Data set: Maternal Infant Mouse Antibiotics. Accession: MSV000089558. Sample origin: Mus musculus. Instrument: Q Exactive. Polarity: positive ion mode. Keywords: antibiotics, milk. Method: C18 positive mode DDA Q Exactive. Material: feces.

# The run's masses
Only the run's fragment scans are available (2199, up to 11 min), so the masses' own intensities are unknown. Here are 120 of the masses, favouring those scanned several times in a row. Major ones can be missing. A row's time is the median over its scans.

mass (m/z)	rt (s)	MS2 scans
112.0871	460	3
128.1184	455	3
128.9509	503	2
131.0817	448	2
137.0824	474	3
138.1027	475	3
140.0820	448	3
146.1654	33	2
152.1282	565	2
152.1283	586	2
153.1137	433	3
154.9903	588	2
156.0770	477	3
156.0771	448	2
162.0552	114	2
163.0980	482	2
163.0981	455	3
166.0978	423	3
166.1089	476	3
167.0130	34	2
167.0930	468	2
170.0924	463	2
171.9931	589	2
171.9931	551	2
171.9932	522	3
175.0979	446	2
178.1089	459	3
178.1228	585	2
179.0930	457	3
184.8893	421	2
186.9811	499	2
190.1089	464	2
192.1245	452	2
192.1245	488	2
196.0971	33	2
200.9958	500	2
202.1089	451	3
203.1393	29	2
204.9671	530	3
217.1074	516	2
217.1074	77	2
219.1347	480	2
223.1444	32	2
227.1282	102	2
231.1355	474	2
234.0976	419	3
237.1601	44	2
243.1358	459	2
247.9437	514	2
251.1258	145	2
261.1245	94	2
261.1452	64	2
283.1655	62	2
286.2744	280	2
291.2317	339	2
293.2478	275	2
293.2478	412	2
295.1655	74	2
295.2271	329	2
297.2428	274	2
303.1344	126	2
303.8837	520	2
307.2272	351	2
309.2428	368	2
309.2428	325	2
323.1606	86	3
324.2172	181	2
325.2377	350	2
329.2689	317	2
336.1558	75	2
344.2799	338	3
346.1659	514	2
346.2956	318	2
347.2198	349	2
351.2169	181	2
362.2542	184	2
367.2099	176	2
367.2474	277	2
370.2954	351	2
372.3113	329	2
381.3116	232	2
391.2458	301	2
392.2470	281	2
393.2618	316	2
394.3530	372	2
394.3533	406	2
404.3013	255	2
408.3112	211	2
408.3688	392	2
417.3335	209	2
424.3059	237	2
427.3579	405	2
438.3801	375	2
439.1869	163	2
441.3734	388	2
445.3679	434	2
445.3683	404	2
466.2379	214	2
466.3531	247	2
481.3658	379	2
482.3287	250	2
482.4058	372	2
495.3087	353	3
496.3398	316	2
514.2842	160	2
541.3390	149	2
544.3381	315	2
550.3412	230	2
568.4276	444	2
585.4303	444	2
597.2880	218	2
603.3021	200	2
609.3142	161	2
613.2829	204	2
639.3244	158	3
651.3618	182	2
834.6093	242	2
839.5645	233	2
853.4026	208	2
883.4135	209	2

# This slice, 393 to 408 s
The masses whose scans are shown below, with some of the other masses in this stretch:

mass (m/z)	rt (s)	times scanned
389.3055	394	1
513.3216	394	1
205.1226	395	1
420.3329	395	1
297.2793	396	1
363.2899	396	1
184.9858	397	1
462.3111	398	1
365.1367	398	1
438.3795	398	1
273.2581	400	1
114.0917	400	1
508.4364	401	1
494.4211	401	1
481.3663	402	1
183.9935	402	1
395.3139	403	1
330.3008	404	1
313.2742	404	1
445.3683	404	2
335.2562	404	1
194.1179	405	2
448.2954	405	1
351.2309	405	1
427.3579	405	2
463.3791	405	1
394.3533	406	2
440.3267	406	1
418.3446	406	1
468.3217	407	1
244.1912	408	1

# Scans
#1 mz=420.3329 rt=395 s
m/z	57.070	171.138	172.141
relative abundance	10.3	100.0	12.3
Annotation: [M+NH4]+ of C22H42O6, probably Triethylene glycol bis(2-ethylhexanoate), CCCCC(CC)C(=O)OCCOCCOCCOC(=O)C(CC)CCCC. Confidence 0.85.
Peak formulas, by exact mass:
  57.070 = C4H9+ from *CCCC
  171.138 = C10H19O2+ from *CCOC(=O)C(CC)CCCC
Structure candidates for C22H42O6 [M+NH4]+, most likely first:
  Triethylene glycol bis(2-ethylhexanoate), CCCCC(CC)C(=O)OCCOCCOCCOC(=O)C(CC)CCCC 0.85
  not listed 0.15

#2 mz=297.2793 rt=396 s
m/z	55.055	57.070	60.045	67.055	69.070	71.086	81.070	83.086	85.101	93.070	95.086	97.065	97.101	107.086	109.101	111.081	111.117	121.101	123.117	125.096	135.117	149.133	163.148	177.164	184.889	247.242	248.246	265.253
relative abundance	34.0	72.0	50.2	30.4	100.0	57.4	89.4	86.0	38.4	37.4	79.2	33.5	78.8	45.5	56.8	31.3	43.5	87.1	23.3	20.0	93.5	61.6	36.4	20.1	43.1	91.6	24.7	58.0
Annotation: Tentatively the lipid FA 18:1 methyl ester (C19H36O2, [M+H]+). Confidence 0.64.
Peak formulas, by exact mass:
  55.055 = C4H7+
  57.070 = C4H9+
  67.055 = C5H7+
  69.070 = C5H9+
  71.086 = C5H11+
  81.070 = C6H9+
  83.086 = C6H11+
  85.101 = C6H13+
  93.070 = C7H9+
  95.086 = C7H11+
  97.065 = C6H9O+
  97.101 = C7H13+
  107.086 = C8H11+
  109.101 = C8H13+
  111.081 = C7H11O+
  111.117 = C8H15+
  123.117 = C9H15+
  125.096 = C8H13O+
  135.117 = C10H15+
  149.133 = C11H17+
  163.148 = C12H19+
  247.242 = C18H31+
  265.253 = C18H33O+ (loss of CH4O)

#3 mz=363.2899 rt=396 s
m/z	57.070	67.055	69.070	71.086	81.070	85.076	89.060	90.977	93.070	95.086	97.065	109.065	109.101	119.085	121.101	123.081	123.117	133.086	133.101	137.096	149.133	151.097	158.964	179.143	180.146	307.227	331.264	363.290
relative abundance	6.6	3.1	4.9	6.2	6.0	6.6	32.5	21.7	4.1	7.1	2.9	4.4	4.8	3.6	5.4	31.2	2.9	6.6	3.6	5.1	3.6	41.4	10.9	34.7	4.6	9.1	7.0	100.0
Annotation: Composition C23H39O3+; not identified further. This scan alone may not settle the call. Confidence 0.91.
Peak formulas, by exact mass:
  57.070 = C4H9+
  67.055 = C5H7+
  69.070 = C5H9+
  71.086 = C5H11+
  81.070 = C6H9+
  93.070 = C7H9+
  95.086 = C7H11+
  97.065 = C6H9O+
  109.065 = C7H9O+
  109.101 = C8H13+
  119.085 = C9H11+
  123.081 = C8H11O+
  123.117 = C9H15+
  133.101 = C10H13+
  137.096 = C9H13O+
  149.133 = C11H17+
  179.143 = C12H19O+
  307.227 = C19H31O3+ (loss of C4H8)
  331.264 = C22H35O2+ (loss of CH4O)
  363.290 = C23H39O3+ (precursor)
Structure candidates for C23H38O3 [M+H]+, most likely first:
  methyl 11-(3,4-dimethyl-5-pentylfuran-2-yl)undec-10-enoate, CCCCCc1oc(C=CCCCCCCCCC(=O)OC)c(C)c1C 0.15
  not listed 0.85

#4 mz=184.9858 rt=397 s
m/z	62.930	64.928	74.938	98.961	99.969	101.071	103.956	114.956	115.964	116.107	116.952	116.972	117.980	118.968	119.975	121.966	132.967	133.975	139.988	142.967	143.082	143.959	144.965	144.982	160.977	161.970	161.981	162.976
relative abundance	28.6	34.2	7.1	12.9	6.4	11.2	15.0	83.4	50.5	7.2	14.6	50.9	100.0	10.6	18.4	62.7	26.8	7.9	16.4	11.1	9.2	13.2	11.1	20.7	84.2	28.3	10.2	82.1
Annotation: Likely inorganic or metal-containing ion. Confidence 0.65.

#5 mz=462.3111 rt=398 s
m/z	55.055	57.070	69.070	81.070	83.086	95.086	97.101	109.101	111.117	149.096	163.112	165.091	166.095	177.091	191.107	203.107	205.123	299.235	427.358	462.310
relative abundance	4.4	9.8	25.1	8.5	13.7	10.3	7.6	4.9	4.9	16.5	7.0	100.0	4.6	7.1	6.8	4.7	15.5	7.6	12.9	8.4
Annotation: By mass alone: 165.091 C10H13O2+, 163.112 C11H15O+, 149.096 C10H13O+, 97.101 C7H13+, 95.086 C7H11+, 83.086 C6H11+, 81.070 C6H9+, 69.070 C5H9+, 57.070 C4H9+.

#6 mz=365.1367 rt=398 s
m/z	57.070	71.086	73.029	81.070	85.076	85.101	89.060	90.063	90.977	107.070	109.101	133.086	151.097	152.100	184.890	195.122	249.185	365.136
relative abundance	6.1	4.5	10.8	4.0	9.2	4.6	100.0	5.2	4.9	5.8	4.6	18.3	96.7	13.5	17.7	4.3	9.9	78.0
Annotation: [M+Na]+ of C20H22O5; best candidate, uncertain: Di(propylene glycol) dibenzoate, CC(COCC(C)OC(=O)c1ccccc1)OC(=O)c1ccccc1. Another ion of the same compound would help confirm this. Confidence 0.58.
Peak formulas, by exact mass:
  57.070 = C4H9+
  71.086 = C5H11+
  73.029 = C3H5O2+
  81.070 = C6H9+
  85.101 = C6H13+
  107.070 = C4H11O3+
  109.101 = C8H13+
  151.097 = C6H15O4+
  365.136 = C20H22NaO5+ (precursor)

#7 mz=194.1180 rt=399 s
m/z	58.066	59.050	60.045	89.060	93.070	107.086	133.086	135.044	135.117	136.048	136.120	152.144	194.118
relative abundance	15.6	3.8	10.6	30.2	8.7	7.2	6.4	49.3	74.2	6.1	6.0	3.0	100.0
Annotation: Ion formula probably C11H16NO2+. Confidence 0.80.
Peak formulas, by exact mass:
  58.066 = C3H8N+
  59.050 = C3H7O+
  60.045 = C2H6NO+
  93.070 = C7H9+
  107.086 = C8H11+ (loss of C3H5NO2)
  135.044 = C8H7O2+ (loss of C3H9N)
  135.117 = C10H15+ (loss of CHNO2)
  194.118 = C11H16NO2+ (precursor)

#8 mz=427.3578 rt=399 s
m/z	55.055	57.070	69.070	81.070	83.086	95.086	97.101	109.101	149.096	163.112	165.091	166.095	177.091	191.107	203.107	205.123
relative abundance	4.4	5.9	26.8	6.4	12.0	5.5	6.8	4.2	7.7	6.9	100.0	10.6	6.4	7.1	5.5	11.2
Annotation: Composition C29H47O2+; not identified further. Confidence 0.99.
Peak formulas, by exact mass:
  55.055 = C4H7+
  57.070 = C4H9+
  69.070 = C5H9+
  81.070 = C6H9+
  83.086 = C6H11+
  95.086 = C7H11+
  97.101 = C7H13+
  109.101 = C8H13+
  149.096 = C10H13O+
  163.112 = C11H15O+
  165.091 = C10H13O2+
  177.091 = C11H13O2+
  191.107 = C12H15O2+
  203.107 = C13H15O2+
  205.123 = C13H17O2+

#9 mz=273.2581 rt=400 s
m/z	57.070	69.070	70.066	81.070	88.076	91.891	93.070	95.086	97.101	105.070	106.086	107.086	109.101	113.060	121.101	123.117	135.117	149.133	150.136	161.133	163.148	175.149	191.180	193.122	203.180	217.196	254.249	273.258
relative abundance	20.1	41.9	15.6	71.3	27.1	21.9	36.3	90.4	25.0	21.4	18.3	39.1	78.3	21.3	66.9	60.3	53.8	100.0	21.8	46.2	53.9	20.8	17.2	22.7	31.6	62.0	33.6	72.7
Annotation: Precursor ion composition C20H33+; no structure assigned.
Peak formulas, by exact mass:
  57.070 = C4H9+
  69.070 = C5H9+
  81.070 = C6H9+
  93.070 = C7H9+
  95.086 = C7H11+
  97.101 = C7H13+
  105.070 = C8H9+
  107.086 = C8H11+
  109.101 = C8H13+
  123.117 = C9H15+
  135.117 = C10H15+
  149.133 = C11H17+
  161.133 = C12H17+
  163.148 = C12H19+
  175.149 = C13H19+ (loss of C7H14)
  191.180 = C14H23+ (loss of C6H10)
  203.180 = C15H23+ (loss of C5H10)
  217.196 = C16H25+ (loss of C4H8)
  273.258 = C20H33+ (precursor)

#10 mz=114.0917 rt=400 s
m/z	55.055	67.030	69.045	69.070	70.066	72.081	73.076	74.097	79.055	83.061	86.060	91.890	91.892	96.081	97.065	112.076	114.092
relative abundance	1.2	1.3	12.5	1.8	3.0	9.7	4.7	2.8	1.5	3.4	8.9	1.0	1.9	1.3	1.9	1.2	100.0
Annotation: Ion C6H12NO+, likely [M+H]+ of C6H11NO; structure open. This scan alone may not settle the call. Confidence 0.74.
Peak formulas, by exact mass:
  55.055 = C4H7+ (loss of C2H5NO)
  69.070 = C5H9+ (loss of CH3NO)
  70.066 = C4H8N+ (loss of C2H4O)
  72.081 = C4H10N+ (loss of C2H2O)
  79.055 = C6H7+ (loss of H2O + NH3)
  86.060 = C4H8NO+ (loss of C2H4)
  96.081 = C6H10N+ (loss of H2O)
  97.065 = C6H9O+ (loss of NH3)
  114.092 = C6H12NO+ (precursor)
Structure candidates for C6H11NO [M+H]+, most likely first:
  Caprolactam, OC1=NCCCCC1 0.20
  4-(ethylamino)but-3-en-2-one, CCNC=CC(C)=O 0.10
  4-iminohexan-2-one, CCC(=N)CC(C)=O 0.07
  not listed 0.63

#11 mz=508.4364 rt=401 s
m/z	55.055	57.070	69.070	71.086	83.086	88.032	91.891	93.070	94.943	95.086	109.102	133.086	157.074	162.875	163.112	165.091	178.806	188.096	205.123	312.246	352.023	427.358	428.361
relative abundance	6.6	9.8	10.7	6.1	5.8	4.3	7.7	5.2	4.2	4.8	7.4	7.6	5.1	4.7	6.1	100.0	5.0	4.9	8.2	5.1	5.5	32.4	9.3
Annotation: Ion C31H58NO4+, likely [M+NH4]+ of C31H54O4; structure open. Confidence 0.82. Class: Prenol lipids.
Peak formulas, by exact mass:
  55.055 = C4H7+
  57.070 = C4H9+
  69.070 = C5H9+
  71.086 = C5H11+
  83.086 = C6H11+
  93.070 = C7H9+
  95.086 = C7H11+
  109.102 = C8H13+
  163.112 = C11H15O+
  165.091 = C10H13O2+
  205.123 = C13H17O2+
  427.358 = C29H47O2+

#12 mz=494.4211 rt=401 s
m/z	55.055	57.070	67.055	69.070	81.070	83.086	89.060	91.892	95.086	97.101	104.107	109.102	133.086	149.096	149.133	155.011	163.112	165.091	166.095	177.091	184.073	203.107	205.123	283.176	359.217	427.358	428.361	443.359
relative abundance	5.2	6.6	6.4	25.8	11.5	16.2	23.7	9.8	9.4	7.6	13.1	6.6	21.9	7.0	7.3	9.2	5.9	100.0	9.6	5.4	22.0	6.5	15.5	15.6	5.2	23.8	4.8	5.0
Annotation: Ion C30H56NO4+, likely [M+NH4]+ of C30H52O4; structure open. Confidence 0.91.
Peak formulas, by exact mass:
  55.055 = C4H7+
  57.070 = C4H9+
  67.055 = C5H7+
  69.070 = C5H9+
  81.070 = C6H9+
  83.086 = C6H11+
  95.086 = C7H11+
  97.101 = C7H13+
  109.102 = C8H13+
  149.096 = C10H13O+
  149.133 = C11H17+
  163.112 = C11H15O+
  165.091 = C10H13O2+
  177.091 = C11H13O2+
  203.107 = C13H15O2+
  205.123 = C13H17O2+
  427.358 = C29H47O2+

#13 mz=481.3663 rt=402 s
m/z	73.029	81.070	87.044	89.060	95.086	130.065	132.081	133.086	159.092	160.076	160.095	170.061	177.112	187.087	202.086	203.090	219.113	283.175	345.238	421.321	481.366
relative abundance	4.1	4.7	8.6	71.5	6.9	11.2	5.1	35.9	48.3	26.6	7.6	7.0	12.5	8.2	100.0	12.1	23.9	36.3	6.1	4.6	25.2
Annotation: Ion formula probably C30H50NaO3+. Another ion of the same compound would help confirm this. Some main peaks are unassigned, so the spectrum may be mixed.

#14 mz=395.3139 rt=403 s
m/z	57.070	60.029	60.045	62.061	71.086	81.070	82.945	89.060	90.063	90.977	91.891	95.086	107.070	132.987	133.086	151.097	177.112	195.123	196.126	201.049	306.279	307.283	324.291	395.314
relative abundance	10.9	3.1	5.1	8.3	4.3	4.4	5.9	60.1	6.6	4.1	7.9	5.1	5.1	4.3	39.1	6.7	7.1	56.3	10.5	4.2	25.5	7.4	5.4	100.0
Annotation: Ion C22H44NaO4+, likely [M+Na]+ of C22H44O4; structure open. Confidence 0.79.
Peak formulas, by exact mass:
  57.070 = C4H9+
  71.086 = C5H11+
  81.070 = C6H9+
  95.086 = C7H11+
  107.070 = C4H11O3+
  151.097 = C6H15O4+
  395.314 = C22H44NaO4+ (precursor)

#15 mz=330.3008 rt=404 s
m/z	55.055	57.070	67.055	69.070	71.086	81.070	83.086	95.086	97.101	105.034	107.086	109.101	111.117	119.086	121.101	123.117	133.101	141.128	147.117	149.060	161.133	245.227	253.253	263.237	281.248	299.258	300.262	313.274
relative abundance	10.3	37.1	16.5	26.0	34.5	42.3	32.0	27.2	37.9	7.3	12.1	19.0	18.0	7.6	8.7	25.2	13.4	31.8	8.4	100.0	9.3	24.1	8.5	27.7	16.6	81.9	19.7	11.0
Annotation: Composition C19H40NO3+; not identified further. Confidence 1.00.
Peak formulas, by exact mass:
  55.055 = C4H7+
  57.070 = C4H9+
  67.055 = C5H7+
  69.070 = C5H9+
  71.086 = C5H11+
  81.070 = C6H9+
  83.086 = C6H11+
  95.086 = C7H11+
  97.101 = C7H13+
  107.086 = C8H11+
  109.101 = C8H13+
  111.117 = C8H15+
  119.086 = C9H11+
  123.117 = C9H15+
  133.101 = C10H13+
  141.128 = C9H17O+
  147.117 = C11H15+
  161.133 = C12H17+
  245.227 = C18H29+
  253.253 = C17H33O+ (loss of C2H7NO2)
  263.237 = C18H31O+
  281.248 = C18H33O2+
  299.258 = C18H35O3+ (loss of CH5N)
  313.274 = C19H37O3+ (loss of NH3)

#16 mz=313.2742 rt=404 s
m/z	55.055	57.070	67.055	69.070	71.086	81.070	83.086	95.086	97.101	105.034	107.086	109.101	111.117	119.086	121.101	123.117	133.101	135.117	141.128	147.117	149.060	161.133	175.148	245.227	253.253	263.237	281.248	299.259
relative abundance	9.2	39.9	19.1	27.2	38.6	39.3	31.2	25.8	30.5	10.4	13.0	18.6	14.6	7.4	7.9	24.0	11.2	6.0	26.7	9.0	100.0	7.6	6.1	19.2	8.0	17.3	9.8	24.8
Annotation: Composition C19H37O3+; not identified further. Confidence 1.00.
Peak formulas, by exact mass:
  55.055 = C4H7+
  57.070 = C4H9+
  67.055 = C5H7+
  69.070 = C5H9+
  71.086 = C5H11+
  81.070 = C6H9+
  83.086 = C6H11+
  95.086 = C7H11+
  97.101 = C7H13+
  107.086 = C8H11+
  109.101 = C8H13+
  111.117 = C8H15+
  119.086 = C9H11+
  123.117 = C9H15+
  133.101 = C10H13+
  135.117 = C10H15+
  141.128 = C9H17O+
  147.117 = C11H15+
  161.133 = C12H17+
  245.227 = C18H29+
  253.253 = C17H33O+ (loss of C2H4O2)
  263.237 = C18H31O+
  281.248 = C18H33O2+ (loss of CH4O)
  299.259 = C18H35O3+ (loss of CH2)

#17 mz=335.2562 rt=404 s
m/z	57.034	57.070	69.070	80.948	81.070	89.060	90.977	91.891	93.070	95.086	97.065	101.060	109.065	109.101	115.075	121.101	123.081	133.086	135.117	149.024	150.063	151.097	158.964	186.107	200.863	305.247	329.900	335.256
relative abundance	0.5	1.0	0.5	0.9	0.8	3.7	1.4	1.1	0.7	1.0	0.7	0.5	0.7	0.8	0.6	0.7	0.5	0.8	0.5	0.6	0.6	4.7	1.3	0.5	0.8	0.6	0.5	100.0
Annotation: Composition C19H36NaO3+; not identified further. Confidence 0.98. Class: Fatty Acyls. Another ion of the same compound would help confirm this.
Peak formulas, by exact mass:
  57.034 = C3H5O+
  57.070 = C4H9+
  69.070 = C5H9+
  81.070 = C6H9+
  93.070 = C7H9+
  95.086 = C7H11+
  97.065 = C6H9O+
  101.060 = C5H9O2+
  109.065 = C7H9O+
  109.101 = C8H13+
  115.075 = C6H11O2+
  123.081 = C8H11O+
  135.117 = C10H15+
  335.256 = C19H36NaO3+ (precursor)

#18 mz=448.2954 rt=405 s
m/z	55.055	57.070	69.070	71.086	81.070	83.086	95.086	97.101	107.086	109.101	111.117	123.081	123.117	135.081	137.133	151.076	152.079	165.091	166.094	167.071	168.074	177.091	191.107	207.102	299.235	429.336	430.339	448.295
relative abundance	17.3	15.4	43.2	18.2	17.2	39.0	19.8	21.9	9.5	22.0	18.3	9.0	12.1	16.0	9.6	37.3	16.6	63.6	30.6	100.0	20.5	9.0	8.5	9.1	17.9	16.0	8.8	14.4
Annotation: By mass alone: 167.071 C9H11O3+, 165.091 C10H13O2+, 151.076 C9H11O2+, 137.133 C10H17+, 135.081 C9H11O+, 123.117 C9H15+, 123.081 C8H11O+, 111.117 C8H15+, 109.101 C8H13+, 107.086 C8H11+, 97.101 C7H13+, 95.086 C7H11+, 83.086 C6H11+, 81.070 C6H9+, 71.086 C5H11+, 69.070 C5H9+, 57.070 C4H9+, 55.055 C4H7+.

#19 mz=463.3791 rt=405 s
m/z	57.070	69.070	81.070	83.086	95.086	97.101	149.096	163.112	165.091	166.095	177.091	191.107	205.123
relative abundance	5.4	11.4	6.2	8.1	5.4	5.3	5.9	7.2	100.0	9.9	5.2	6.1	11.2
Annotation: Tentatively Cc1c(C)c2c(c(C)c1O)CCC(C)(CCCC(C)CCCC(C)(O)CCCC(C)(C)O)O2 or a related isomer (C29H50O4, [M+H]+). Confidence 0.51.
Peak formulas, by exact mass:
  57.070 = C4H9+
  69.070 = C5H9+
  81.070 = C6H9+
  83.086 = C6H11+
  95.086 = C7H11+
  97.101 = C7H13+
  149.096 = C10H13O+
  163.112 = C11H15O+
  165.091 = C10H13O2+
  177.091 = C11H13O2+
  191.107 = C12H15O2+
  205.123 = C13H17O2+
Structure candidates for C29H50O4 [M+H]+, most likely first:
  Cc1c(C)c2c(c(C)c1O)CCC(C)(CCCC(C)CCCC(C)(O)CCCC(C)(C)O)O2 0.15
  Cc1c(C)c2c(c(C)c1O)CCC(C)(CCCC(C)CC(O)CC(C)CCCC(C)(C)O)O2 0.05
  not listed 0.80

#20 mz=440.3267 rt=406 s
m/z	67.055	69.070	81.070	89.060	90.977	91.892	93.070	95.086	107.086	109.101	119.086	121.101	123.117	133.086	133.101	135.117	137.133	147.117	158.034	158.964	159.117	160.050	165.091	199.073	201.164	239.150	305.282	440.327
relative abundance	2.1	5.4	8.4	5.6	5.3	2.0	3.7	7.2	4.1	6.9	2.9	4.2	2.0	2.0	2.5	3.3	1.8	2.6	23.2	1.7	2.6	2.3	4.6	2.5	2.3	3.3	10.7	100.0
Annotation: By mass alone: 165.091 C10H13O2+, 159.117 C12H15+, 147.117 C11H15+, 137.133 C10H17+, 135.117 C10H15+, 133.101 C10H13+, 133.086 C6H13O3+, 123.117 C9H15+, 119.086 C9H11+, 109.101 C8H13+, 107.086 C8H11+, 95.086 C7H11+, 93.070 C7H9+, 89.060 C4H9O2+, 81.070 C6H9+, 69.070 C5H9+, 67.055 C5H7+.

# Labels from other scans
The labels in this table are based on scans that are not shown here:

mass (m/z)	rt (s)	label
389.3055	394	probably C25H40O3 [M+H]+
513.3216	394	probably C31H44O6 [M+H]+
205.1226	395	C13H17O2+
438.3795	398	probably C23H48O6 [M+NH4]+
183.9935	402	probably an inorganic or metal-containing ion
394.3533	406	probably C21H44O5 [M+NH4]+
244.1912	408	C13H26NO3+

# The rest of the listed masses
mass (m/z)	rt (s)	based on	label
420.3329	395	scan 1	likely Triethylene glycol bis(2-ethylhexanoate), C22H42O6 [M+NH4]+, usually a lab contaminant
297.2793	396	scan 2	tentatively FA 18:1 methyl ester, C19H36O2 [M+H]+
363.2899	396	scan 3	probably C23H39O3+
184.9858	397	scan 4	probably an inorganic or metal-containing ion
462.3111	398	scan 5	not assigned
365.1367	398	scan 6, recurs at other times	tentatively Di(propylene glycol) dibenzoate, C20H22O5 [M+Na]+, usually a lab contaminant (perhaps background, or a peak's tail)
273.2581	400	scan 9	C20H33+
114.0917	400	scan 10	probably C6H11NO [M+H]+
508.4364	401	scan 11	probably C31H54O4 [M+NH4]+
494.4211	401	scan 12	probably C30H52O4 [M+NH4]+
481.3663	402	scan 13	tentatively C30H50NaO3+ (the spectrum may be mixed)
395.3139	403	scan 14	probably C22H44O4 [M+Na]+
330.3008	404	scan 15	C19H40NO3+
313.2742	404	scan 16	C19H37O3+
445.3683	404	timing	probably [M+H-H2O]+ of the molecule that gives 463.3791 (C29H50O4)
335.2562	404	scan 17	probably C19H36NaO3+
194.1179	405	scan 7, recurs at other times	tentatively C11H16NO2+ (perhaps background, or a peak's tail)
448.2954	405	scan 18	not assigned
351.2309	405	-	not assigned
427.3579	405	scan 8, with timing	probably [M+H-2H2O]+ of the molecule that gives 463.3791 (C29H50O4)
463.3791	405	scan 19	tentatively Cc1c(C)c2c(c(C)c1O)CCC(C)(CCCC(C)CCCC(C)(O)CCCC(C)(C)O)O2 or an isomer, C29H50O4 [M+H]+
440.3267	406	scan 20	not assigned
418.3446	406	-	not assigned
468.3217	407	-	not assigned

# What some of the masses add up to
- At 405 s, 3 masses probably come from one molecule, tentatively Cc1c(C)c2c(c(C)c1O)CCC(C)(CCCC(C)CCCC(C)(O)CCCC(C)(C)O)O2 or an isomer (C29H50O4): 463.3791 [M+H]+, 445.3683 [M+H-H2O]+ and 427.3579 [M+H-2H2O]+.